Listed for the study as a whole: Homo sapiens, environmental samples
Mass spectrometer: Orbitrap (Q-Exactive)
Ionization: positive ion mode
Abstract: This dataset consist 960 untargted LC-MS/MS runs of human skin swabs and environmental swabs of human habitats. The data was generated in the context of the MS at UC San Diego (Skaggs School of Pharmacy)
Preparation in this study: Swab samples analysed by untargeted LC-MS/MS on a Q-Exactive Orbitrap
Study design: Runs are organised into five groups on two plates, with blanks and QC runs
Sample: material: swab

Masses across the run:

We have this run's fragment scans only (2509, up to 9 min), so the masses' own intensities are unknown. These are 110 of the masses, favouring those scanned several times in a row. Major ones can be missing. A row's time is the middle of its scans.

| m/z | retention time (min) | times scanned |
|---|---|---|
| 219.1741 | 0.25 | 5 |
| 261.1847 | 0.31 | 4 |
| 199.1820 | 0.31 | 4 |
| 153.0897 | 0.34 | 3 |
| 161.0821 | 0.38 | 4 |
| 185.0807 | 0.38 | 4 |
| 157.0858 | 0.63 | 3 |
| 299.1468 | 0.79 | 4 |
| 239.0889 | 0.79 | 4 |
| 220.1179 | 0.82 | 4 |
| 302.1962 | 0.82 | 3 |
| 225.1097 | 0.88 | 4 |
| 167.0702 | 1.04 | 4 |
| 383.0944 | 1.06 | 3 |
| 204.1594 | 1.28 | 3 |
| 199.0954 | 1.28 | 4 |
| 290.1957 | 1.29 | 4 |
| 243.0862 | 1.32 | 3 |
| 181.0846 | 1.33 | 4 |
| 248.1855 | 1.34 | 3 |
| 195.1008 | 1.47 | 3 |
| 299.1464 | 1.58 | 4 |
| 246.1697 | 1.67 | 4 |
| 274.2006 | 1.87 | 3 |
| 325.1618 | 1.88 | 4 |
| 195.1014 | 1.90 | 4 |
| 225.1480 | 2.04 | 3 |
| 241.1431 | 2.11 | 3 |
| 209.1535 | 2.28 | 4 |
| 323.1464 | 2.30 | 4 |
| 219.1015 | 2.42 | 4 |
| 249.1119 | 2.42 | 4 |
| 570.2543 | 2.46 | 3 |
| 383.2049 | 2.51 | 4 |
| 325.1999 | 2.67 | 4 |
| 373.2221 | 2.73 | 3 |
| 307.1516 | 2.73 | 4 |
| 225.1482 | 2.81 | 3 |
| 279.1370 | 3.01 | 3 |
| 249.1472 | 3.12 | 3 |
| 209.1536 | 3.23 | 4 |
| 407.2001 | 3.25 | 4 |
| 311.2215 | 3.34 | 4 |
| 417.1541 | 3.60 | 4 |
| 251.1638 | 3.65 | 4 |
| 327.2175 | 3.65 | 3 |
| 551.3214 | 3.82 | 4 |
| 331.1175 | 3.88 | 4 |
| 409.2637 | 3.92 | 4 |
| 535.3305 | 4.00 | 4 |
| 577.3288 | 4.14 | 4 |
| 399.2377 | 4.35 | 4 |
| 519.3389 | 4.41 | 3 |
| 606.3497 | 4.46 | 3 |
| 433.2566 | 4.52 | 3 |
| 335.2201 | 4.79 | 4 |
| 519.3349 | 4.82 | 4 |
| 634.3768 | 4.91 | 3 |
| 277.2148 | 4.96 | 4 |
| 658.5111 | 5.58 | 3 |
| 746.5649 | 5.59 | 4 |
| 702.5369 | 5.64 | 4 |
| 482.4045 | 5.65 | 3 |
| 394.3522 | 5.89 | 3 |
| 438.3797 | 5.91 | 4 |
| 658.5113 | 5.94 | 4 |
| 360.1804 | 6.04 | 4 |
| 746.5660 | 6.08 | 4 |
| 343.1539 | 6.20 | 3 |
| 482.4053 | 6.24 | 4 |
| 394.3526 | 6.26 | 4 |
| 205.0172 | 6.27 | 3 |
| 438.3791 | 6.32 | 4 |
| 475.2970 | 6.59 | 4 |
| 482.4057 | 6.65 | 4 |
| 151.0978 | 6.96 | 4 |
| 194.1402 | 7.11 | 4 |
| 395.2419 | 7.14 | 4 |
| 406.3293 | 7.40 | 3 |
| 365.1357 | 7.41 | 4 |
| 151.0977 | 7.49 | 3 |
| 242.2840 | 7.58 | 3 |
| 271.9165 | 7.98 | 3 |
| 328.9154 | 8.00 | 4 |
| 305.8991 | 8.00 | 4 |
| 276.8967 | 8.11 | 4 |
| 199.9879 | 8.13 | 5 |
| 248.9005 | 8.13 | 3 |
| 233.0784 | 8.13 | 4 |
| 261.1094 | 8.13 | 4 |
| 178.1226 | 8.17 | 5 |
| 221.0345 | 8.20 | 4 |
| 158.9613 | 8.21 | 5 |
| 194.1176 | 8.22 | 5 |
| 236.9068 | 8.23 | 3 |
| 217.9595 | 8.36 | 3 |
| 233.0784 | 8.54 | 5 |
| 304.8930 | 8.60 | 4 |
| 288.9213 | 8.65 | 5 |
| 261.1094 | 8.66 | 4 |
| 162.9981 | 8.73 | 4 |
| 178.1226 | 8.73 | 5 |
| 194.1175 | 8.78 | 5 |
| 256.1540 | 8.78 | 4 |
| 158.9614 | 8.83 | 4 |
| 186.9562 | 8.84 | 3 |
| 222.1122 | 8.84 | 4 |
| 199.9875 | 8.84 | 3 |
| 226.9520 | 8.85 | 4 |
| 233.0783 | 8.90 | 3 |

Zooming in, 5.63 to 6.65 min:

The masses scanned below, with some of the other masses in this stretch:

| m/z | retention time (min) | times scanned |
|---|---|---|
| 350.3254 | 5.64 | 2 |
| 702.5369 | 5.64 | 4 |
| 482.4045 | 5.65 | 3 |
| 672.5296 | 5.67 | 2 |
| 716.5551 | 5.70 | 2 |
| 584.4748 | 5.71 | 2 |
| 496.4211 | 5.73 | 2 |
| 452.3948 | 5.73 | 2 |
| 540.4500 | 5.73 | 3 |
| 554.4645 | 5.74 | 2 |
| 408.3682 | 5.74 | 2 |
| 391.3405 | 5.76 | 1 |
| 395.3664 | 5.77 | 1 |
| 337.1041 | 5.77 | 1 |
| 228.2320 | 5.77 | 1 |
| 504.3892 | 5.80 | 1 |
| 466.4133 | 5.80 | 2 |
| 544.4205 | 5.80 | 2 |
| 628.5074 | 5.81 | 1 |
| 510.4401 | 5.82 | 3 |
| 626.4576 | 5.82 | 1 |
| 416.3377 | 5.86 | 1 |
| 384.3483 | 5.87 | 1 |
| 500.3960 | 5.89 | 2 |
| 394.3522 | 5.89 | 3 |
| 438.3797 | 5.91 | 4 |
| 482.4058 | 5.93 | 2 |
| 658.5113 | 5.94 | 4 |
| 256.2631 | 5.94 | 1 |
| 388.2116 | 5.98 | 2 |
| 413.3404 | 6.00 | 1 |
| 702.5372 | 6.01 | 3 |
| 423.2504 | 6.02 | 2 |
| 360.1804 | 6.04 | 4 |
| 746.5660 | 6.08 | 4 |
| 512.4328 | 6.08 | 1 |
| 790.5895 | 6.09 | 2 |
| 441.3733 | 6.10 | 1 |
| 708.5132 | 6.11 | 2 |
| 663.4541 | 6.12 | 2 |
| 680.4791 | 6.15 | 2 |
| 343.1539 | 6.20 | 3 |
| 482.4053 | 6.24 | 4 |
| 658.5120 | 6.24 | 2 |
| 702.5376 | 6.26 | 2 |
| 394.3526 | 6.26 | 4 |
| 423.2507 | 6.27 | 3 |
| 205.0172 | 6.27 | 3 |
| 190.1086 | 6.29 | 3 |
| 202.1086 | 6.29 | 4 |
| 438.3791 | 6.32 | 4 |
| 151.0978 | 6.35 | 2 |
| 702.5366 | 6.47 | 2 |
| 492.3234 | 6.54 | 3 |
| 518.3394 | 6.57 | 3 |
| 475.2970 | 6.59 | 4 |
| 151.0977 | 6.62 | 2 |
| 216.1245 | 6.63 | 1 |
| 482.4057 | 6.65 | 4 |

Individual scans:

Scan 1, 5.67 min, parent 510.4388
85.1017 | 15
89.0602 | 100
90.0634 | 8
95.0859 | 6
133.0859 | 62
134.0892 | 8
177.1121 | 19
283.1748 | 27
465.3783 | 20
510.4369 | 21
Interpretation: Small ions: 95.0859 C7H11+, 89.0602 C4H9O2+, 85.1017 C6H13+. Commonly read as 89.0602 (polyethylene glycol unit), though other structures fit.

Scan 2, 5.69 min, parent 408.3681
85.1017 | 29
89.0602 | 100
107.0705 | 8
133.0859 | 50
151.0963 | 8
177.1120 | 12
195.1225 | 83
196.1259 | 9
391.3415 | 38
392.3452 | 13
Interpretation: [M+NH4]+ of C22H46O5; a weak lead is 2-[2-[2-(2-tetradecoxyethoxy)ethoxy]ethoxy]ethanol, CCCCCCCCCCCCCCOCCOCCOCCOCCO or something close to it. Class: Organooxygen compounds.
Fragment ions:
  85.1017 C6H13+
  107.0705 C4H11O3+
  151.0963 C6H15O4+
  195.1225 C8H19O5+
  391.3415 C22H47O5+ loss of NH3

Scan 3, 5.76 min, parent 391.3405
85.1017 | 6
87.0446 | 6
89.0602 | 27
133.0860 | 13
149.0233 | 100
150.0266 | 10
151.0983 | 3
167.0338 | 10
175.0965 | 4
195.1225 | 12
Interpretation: Comes out with scan 2, and the two masses fit one molecule, C22H46O5, as [M+NH4]+ there and [M+H]+ here. That would make the ion C22H47O5+.

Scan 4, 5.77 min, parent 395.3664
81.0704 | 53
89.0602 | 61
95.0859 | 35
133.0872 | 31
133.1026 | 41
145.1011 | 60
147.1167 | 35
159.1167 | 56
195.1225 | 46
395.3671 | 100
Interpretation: Best ion formula, uncertain: C29H47+. Class: Steroids and steroid derivatives. This scan alone may not settle the call.
Structure candidates, most likely first:
  Ikshusterol, CCC(CCC(C)C1CCC2C3C(O)C=C4CC(O)CCC4(C)C3CCC12C)C(C)C as [M+H-2H2O]+ (0.15)
  Stigmast-4-ene-3,6-diol, CCC(CCC(C)C1CCC2C3CC(O)C4=CC(O)CCC4(C)C3CCC12C)C(C)C as [M+H-2H2O]+ (0.04)
  CCC(CCC(C)C1CCC2C3C=CC4=CC=CCC4(C)C3CCC12C)C(C)C as [M+H]+ (0.03)
  not listed (0.78)
Fragment ions:
  81.0704 C6H9+
  95.0859 C7H11+
  145.1011 C11H13+
  147.1167 C11H15+
  159.1167 C12H15+
  395.3671 C29H47+ precursor

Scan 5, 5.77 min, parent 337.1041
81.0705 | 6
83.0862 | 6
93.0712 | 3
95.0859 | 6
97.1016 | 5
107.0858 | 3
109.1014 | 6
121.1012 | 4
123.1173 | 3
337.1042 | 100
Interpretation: The ion is C18H18NaO5+. This ion alone may not settle the call.

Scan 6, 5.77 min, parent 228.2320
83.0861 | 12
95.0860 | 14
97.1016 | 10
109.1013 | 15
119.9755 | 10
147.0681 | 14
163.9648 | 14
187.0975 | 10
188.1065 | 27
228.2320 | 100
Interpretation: The ion is C14H30NO+. This scan alone may not settle the call.

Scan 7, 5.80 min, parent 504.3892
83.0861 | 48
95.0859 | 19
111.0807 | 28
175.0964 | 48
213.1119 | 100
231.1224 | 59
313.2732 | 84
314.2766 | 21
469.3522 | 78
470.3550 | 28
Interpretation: Ion C27H54NO7+, likely [M+NH4]+ of C27H50O7; structure open. Class: Glycerolipids.
Fragment ions:
  83.0861 C6H11+
  95.0859 C7H11+
  111.0807 C7H11O+
  175.0964 C8H15O4+
  213.1119 C11H17O4+
  231.1224 C11H19O5+
  313.2732 C19H37O3+
  469.3522 C27H49O6+ loss of H2O + NH3

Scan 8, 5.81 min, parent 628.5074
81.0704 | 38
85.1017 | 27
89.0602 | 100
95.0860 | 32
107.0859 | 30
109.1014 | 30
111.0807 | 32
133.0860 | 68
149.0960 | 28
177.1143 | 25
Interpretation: Small ions: 111.0807 C7H11O+, 109.1014 C8H13+, 107.0859 C8H11+, 95.0860 C7H11+, 89.0602 C4H9O2+, 85.1017 C6H13+, 81.0704 C6H9+. Commonly read as 89.0602 (polyethylene glycol unit), though other structures fit.

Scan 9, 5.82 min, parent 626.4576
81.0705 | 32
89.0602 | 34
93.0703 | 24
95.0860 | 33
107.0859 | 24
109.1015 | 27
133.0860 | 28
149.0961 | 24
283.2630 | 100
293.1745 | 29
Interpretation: Small ions: 109.1015 C8H13+, 107.0859 C8H11+, 95.0860 C7H11+, 93.0703 C7H9+, 89.0602 C4H9O2+. Commonly read as 89.0602 (polyethylene glycol unit), though other structures fit.

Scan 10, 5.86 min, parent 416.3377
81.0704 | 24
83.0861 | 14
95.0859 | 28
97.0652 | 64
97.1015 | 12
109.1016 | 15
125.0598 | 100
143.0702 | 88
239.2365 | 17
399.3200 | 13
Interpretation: Ion C23H46NO5+, likely [M+NH4]+ of C23H42O5; structure open. Class: Fatty Acyls.
Fragment ions:
  81.0704 C6H9+
  83.0861 C6H11+
  95.0859 C7H11+
  97.0652 C6H9O+
  97.1015 C7H13+
  109.1016 C8H13+
  125.0598 C7H9O2+
  143.0702 C7H11O3+
  239.2365 C16H31O+

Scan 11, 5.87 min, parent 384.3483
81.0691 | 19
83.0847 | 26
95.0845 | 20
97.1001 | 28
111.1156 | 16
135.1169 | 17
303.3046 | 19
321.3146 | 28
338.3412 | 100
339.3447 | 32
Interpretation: Ion C23H46NO3+, likely [M+H]+ of C23H45NO3; structure open.
Structure candidates for C23H45NO3 [M+H]+, most likely first:
  23-amino-23-oxotricosanoic acid, NC(=O)CCCCCCCCCCCCCCCCCCCCCC(=O)O (0.09)
  2-amino-8-oxotricosanoic acid, CCCCCCCCCCCCCCCC(=O)CCCCCC(N)C(=O)O (0.05)
  not listed (0.86)
Fragment ions:
  81.0691 C6H9+
  83.0847 C6H11+
  135.1169 C10H15+
  303.3046 C22H39+
  321.3146 C22H41O+ loss of CH5NO2
  338.3412 C22H44NO+ loss of CH2O2

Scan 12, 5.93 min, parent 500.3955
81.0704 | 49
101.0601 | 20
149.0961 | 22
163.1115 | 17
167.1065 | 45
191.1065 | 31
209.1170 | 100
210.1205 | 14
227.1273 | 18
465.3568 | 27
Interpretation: Ion C28H54NO6+, likely [M+NH4]+ of C28H50O6; structure open.
Fragment ions:
  81.0704 C6H9+
  101.0601 C5H9O2+
  163.1115 C11H15O+
  167.1065 C10H15O2+
  191.1065 C12H15O2+
  209.1170 C12H17O3+
  227.1273 C12H19O4+
  465.3568 C28H49O5+ loss of H2O + NH3

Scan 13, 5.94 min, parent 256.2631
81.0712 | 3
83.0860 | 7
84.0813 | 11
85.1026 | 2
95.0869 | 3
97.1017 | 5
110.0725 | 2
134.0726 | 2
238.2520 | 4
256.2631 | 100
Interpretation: The ion is C16H34NO+.
Fragment ions:
  83.0860 C6H11+
  84.0813 C5H10N+
  97.1017 C7H13+
  238.2520 C16H32N+ loss of H2O
  256.2631 C16H34NO+ precursor

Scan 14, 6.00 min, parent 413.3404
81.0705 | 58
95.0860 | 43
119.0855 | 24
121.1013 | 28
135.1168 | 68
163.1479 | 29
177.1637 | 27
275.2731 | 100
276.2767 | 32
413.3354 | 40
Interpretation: The ion is C28H45O2+.
Fragment ions:
  81.0705 C6H9+
  95.0860 C7H11+
  119.0855 C9H11+
  135.1168 C10H15+
  163.1479 C12H19+
  177.1637 C13H21+
  275.2731 C20H35+

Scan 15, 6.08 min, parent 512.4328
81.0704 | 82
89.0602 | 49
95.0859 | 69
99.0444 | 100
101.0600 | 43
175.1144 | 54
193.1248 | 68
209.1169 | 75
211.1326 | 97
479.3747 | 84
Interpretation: Small ions: 101.0600 C5H9O2+, 99.0444 C5H7O2+, 95.0859 C7H11+, 89.0602 C4H9O2+, 81.0704 C6H9+. Commonly read as 89.0602 (polyethylene glycol unit), though other structures fit.

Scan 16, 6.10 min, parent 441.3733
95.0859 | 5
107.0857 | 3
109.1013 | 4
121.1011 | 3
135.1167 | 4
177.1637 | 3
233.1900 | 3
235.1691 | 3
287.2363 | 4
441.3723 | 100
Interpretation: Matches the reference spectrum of 11-oxo-alpha-amyrin. Formula C30H48O2, ion [M+H]+, structure CC1CCC2(C)CCC3(C)C(=CC(=O)C4C5(C)CCC(O)C(C)(C)C5CCC43C)C2C1C. Class: Prenol lipids.
Fragment ions:
  95.0859 C7H11+
  107.0857 C8H11+
  109.1013 C8H13+
  135.1167 C10H15+
  177.1637 C13H21+
  233.1900 C16H25O+
  235.1691 C15H23O2+
  287.2363 C20H31O+
  441.3723 C30H49O2+ precursor

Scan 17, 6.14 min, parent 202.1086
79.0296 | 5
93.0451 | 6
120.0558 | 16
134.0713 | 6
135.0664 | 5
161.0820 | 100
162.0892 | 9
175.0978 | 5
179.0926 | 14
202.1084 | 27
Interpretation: The ion is C10H12N5+.
Fragment ions:
  79.0296 C4H3N2+
  93.0451 C5H5N2+
  120.0558 C6H6N3+ loss of C4H6N2
  134.0713 C7H8N3+ loss of C3H4N2
  161.0820 C8H9N4+ loss of C2H3N
  175.0978 C9H11N4+ loss of HCN
  202.1084 C10H12N5+ precursor

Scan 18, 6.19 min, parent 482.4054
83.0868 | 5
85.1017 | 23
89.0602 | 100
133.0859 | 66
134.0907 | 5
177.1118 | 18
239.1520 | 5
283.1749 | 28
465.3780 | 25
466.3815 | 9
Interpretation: Ion C25H56NO7+, likely [M+NH4]+ of C25H52O7; structure open. Class: Organooxygen compounds.
Fragment ions:
  85.1017 C6H13+
  283.1749 C12H27O7+
  465.3780 C25H53O7+ loss of NH3

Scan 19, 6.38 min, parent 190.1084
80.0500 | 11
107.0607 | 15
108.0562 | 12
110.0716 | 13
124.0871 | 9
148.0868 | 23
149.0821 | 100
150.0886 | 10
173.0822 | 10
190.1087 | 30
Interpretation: The ion is C9H12N5+.
Fragment ions:
  80.0500 C5H6N+
  107.0607 C6H7N2+ loss of C3H5N3
  108.0562 C5H6N3+ loss of C4H6N2
  110.0716 C5H8N3+ loss of C4H4N2
  124.0871 C6H10N3+ loss of C3H2N2
  148.0868 C8H10N3+ loss of CH2N2
  149.0821 C7H9N4+ loss of C2H3N
  173.0822 C9H9N4+ loss of NH3
  190.1087 C9H12N5+ precursor

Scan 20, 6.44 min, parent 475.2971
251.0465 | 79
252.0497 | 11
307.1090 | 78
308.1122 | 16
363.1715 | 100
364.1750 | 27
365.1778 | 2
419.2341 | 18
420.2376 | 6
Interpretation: Ion C28H44O4P+, likely [M+H]+ of C28H43O4P; structure open. Class: Organic phosphoric acids and derivatives.
Fragment ions:
  251.0465 C12H12O4P+
  307.1090 C16H20O4P+
  363.1715 C20H28O4P+
  419.2341 C24H36O4P+ loss of C4H8

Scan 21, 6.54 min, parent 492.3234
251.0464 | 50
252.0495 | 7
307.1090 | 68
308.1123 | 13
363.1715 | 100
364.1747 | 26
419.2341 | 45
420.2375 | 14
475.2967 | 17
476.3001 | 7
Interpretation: Comes out with scan 20, and together they fit one molecule, C28H43O4P, as [M+H]+ there and [M+NH4]+ here. [M+NH4]+ of C28H43O4P; best candidate, uncertain: bis(2,4-ditert-butylphenyl) hydrogen phosphate, CC(C)(C)c1ccc(OP(=O)(O)Oc2ccc(C(C)(C)C)cc2C(C)(C)C)c(C(C)(C)C)c1. Class: Organic phosphoric acids and derivatives.
Structure candidates for C28H43O4P [M+NH4]+, most likely first:
  bis(2,4-ditert-butylphenyl) hydrogen phosphate, CC(C)(C)c1ccc(OP(=O)(O)Oc2ccc(C(C)(C)C)cc2C(C)(C)C)c(C(C)(C)C)c1 (0.64)
  bis(2,6-ditert-butylphenyl) hydrogen phosphate, CC(C)(C)c1cccc(C(C)(C)C)c1OP(=O)(O)Oc1c(C(C)(C)C)cccc1C(C)(C)C (0.04)
  bis(3,5-ditert-butylphenyl) hydrogen phosphate, CC(C)(C)c1cc(OP(=O)(O)Oc2cc(C(C)(C)C)cc(C(C)(C)C)c2)cc(C(C)(C)C)c1 (0.03)
  not listed (0.29)
Fragment ions:
  251.0464 C12H12O4P+
  307.1090 C16H20O4P+
  363.1715 C20H28O4P+
  419.2341 C24H36O4P+ loss of C4H11N
  475.2967 C28H44O4P+ loss of NH3

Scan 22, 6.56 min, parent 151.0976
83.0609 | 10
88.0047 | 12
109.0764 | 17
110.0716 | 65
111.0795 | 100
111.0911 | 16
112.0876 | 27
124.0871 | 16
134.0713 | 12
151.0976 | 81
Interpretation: The ion is C7H11N4+.
Fragment ions:
  83.0609 C4H7N2+ loss of C3H4N2
  109.0764 C6H9N2+ loss of CH2N2
  110.0716 C5H8N3+ loss of C2H3N
  111.0911 C6H11N2+ loss of CN2
  112.0876 C5H10N3+ loss of C2HN
  124.0871 C6H10N3+ loss of HCN
  134.0713 C7H8N3+ loss of NH3
  151.0976 C7H11N4+ precursor

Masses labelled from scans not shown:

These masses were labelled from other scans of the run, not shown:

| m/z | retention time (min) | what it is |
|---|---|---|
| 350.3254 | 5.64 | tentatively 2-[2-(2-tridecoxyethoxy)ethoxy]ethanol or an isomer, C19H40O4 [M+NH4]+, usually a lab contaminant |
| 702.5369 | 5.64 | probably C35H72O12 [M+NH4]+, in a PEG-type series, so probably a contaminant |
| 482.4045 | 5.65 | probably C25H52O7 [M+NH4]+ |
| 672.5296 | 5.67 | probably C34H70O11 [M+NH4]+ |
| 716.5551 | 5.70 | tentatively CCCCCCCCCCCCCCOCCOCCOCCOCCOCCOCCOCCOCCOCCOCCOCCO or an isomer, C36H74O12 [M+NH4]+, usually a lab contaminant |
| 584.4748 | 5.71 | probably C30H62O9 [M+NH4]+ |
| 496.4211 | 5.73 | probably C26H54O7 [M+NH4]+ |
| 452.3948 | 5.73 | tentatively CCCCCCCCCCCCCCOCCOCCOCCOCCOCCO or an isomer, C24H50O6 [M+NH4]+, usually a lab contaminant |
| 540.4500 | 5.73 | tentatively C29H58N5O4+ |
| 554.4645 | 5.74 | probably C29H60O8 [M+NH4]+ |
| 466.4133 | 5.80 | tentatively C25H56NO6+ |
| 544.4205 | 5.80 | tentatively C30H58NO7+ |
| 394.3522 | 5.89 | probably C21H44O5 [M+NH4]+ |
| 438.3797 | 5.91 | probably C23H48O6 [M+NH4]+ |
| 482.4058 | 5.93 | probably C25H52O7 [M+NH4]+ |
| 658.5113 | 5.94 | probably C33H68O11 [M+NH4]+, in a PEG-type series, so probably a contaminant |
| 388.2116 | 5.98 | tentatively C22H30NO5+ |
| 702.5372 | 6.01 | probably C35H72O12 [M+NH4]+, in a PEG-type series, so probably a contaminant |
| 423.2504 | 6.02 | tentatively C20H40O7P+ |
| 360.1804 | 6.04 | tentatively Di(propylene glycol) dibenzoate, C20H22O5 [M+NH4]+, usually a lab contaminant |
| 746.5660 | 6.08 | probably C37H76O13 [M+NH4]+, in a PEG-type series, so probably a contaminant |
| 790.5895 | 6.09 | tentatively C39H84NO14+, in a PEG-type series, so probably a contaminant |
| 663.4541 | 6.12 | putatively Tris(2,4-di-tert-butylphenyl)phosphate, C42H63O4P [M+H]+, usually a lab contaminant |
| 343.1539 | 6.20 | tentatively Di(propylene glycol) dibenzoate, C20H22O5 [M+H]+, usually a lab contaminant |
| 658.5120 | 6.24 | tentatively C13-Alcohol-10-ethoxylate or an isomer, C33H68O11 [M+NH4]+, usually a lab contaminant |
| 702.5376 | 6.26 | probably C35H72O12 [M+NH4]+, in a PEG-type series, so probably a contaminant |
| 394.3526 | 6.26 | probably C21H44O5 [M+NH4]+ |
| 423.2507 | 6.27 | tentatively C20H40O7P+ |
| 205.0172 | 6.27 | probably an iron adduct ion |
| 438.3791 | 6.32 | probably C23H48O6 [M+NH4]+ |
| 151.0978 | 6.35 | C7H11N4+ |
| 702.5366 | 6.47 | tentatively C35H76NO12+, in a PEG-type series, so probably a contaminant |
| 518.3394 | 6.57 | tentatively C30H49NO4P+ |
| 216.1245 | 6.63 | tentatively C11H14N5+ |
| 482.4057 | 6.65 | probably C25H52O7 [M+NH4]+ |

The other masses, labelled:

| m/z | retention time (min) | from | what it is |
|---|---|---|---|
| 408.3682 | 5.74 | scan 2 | tentatively 2-[2-[2-(2-tetradecoxyethoxy)ethoxy]ethoxy]ethanol or an isomer, C22H46O5 [M+NH4]+, usually a lab contaminant |
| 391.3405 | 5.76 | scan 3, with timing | probably [M+H]+ of the molecule that gives 408.3682 (C22H46O5), usually a lab contaminant |
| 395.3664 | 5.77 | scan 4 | tentatively C29H47+ |
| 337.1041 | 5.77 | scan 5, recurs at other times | probably C18H18NaO5+ (perhaps background, or a peak's tail) |
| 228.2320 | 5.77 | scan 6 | probably C14H30NO+ |
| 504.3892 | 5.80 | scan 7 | probably C27H50O7 [M+NH4]+ |
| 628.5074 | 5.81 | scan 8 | unlabelled |
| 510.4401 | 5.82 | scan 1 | unlabelled |
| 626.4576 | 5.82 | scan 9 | unlabelled |
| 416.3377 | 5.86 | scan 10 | probably C23H42O5 [M+NH4]+ |
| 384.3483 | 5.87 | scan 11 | probably C23H45NO3 [M+H]+ |
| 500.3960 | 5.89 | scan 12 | probably C28H50O6 [M+NH4]+ |
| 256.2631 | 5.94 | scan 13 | C16H34NO+ |
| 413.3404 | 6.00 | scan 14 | C28H45O2+ |
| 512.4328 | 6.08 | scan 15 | unlabelled |
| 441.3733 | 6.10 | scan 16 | putatively 11-oxo-alpha-amyrin, C30H48O2 [M+H]+ |
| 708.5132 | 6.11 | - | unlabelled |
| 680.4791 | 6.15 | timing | probably [M+NH4]+ of the molecule that gives 663.4541 (putatively Tris(2,4-di-tert-butylphenyl)phosphate), usually a lab contaminant |
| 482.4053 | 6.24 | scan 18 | probably C25H52O7 [M+NH4]+ |
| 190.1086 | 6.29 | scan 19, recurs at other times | C9H12N5+ (perhaps background, or a peak's tail) |
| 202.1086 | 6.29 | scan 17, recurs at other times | C10H12N5+ (perhaps background, or a peak's tail) |
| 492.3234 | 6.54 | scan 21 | tentatively bis(2,4-ditert-butylphenyl) hydrogen phosphate, C28H43O4P [M+NH4]+, usually a lab contaminant |
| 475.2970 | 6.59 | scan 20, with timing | probably [M+H]+ of the molecule that gives 492.3234 (C28H43O4P), usually a lab contaminant |
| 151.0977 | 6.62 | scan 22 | C7H11N4+ |

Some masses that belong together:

- At 5.74 min, 2 masses probably come from one molecule, tentatively 2-[2-[2-(2-tetradecoxyethoxy)ethoxy]ethoxy]ethanol or an isomer (C22H46O5), usually a lab contaminant: 408.3682 [M+NH4]+ and 391.3405 [M+H]+.
- At 6.12 min, 2 masses probably come from one molecule, putatively Tris(2,4-di-tert-butylphenyl)phosphate (C42H63O4P), usually a lab contaminant: 663.4541 [M+H]+ and 680.4791 [M+NH4]+.
- At 6.54 min, 2 masses probably come from one molecule, tentatively bis(2,4-ditert-butylphenyl) hydrogen phosphate (C28H43O4P), usually a lab contaminant: 492.3234 [M+NH4]+ and 475.2970 [M+H]+.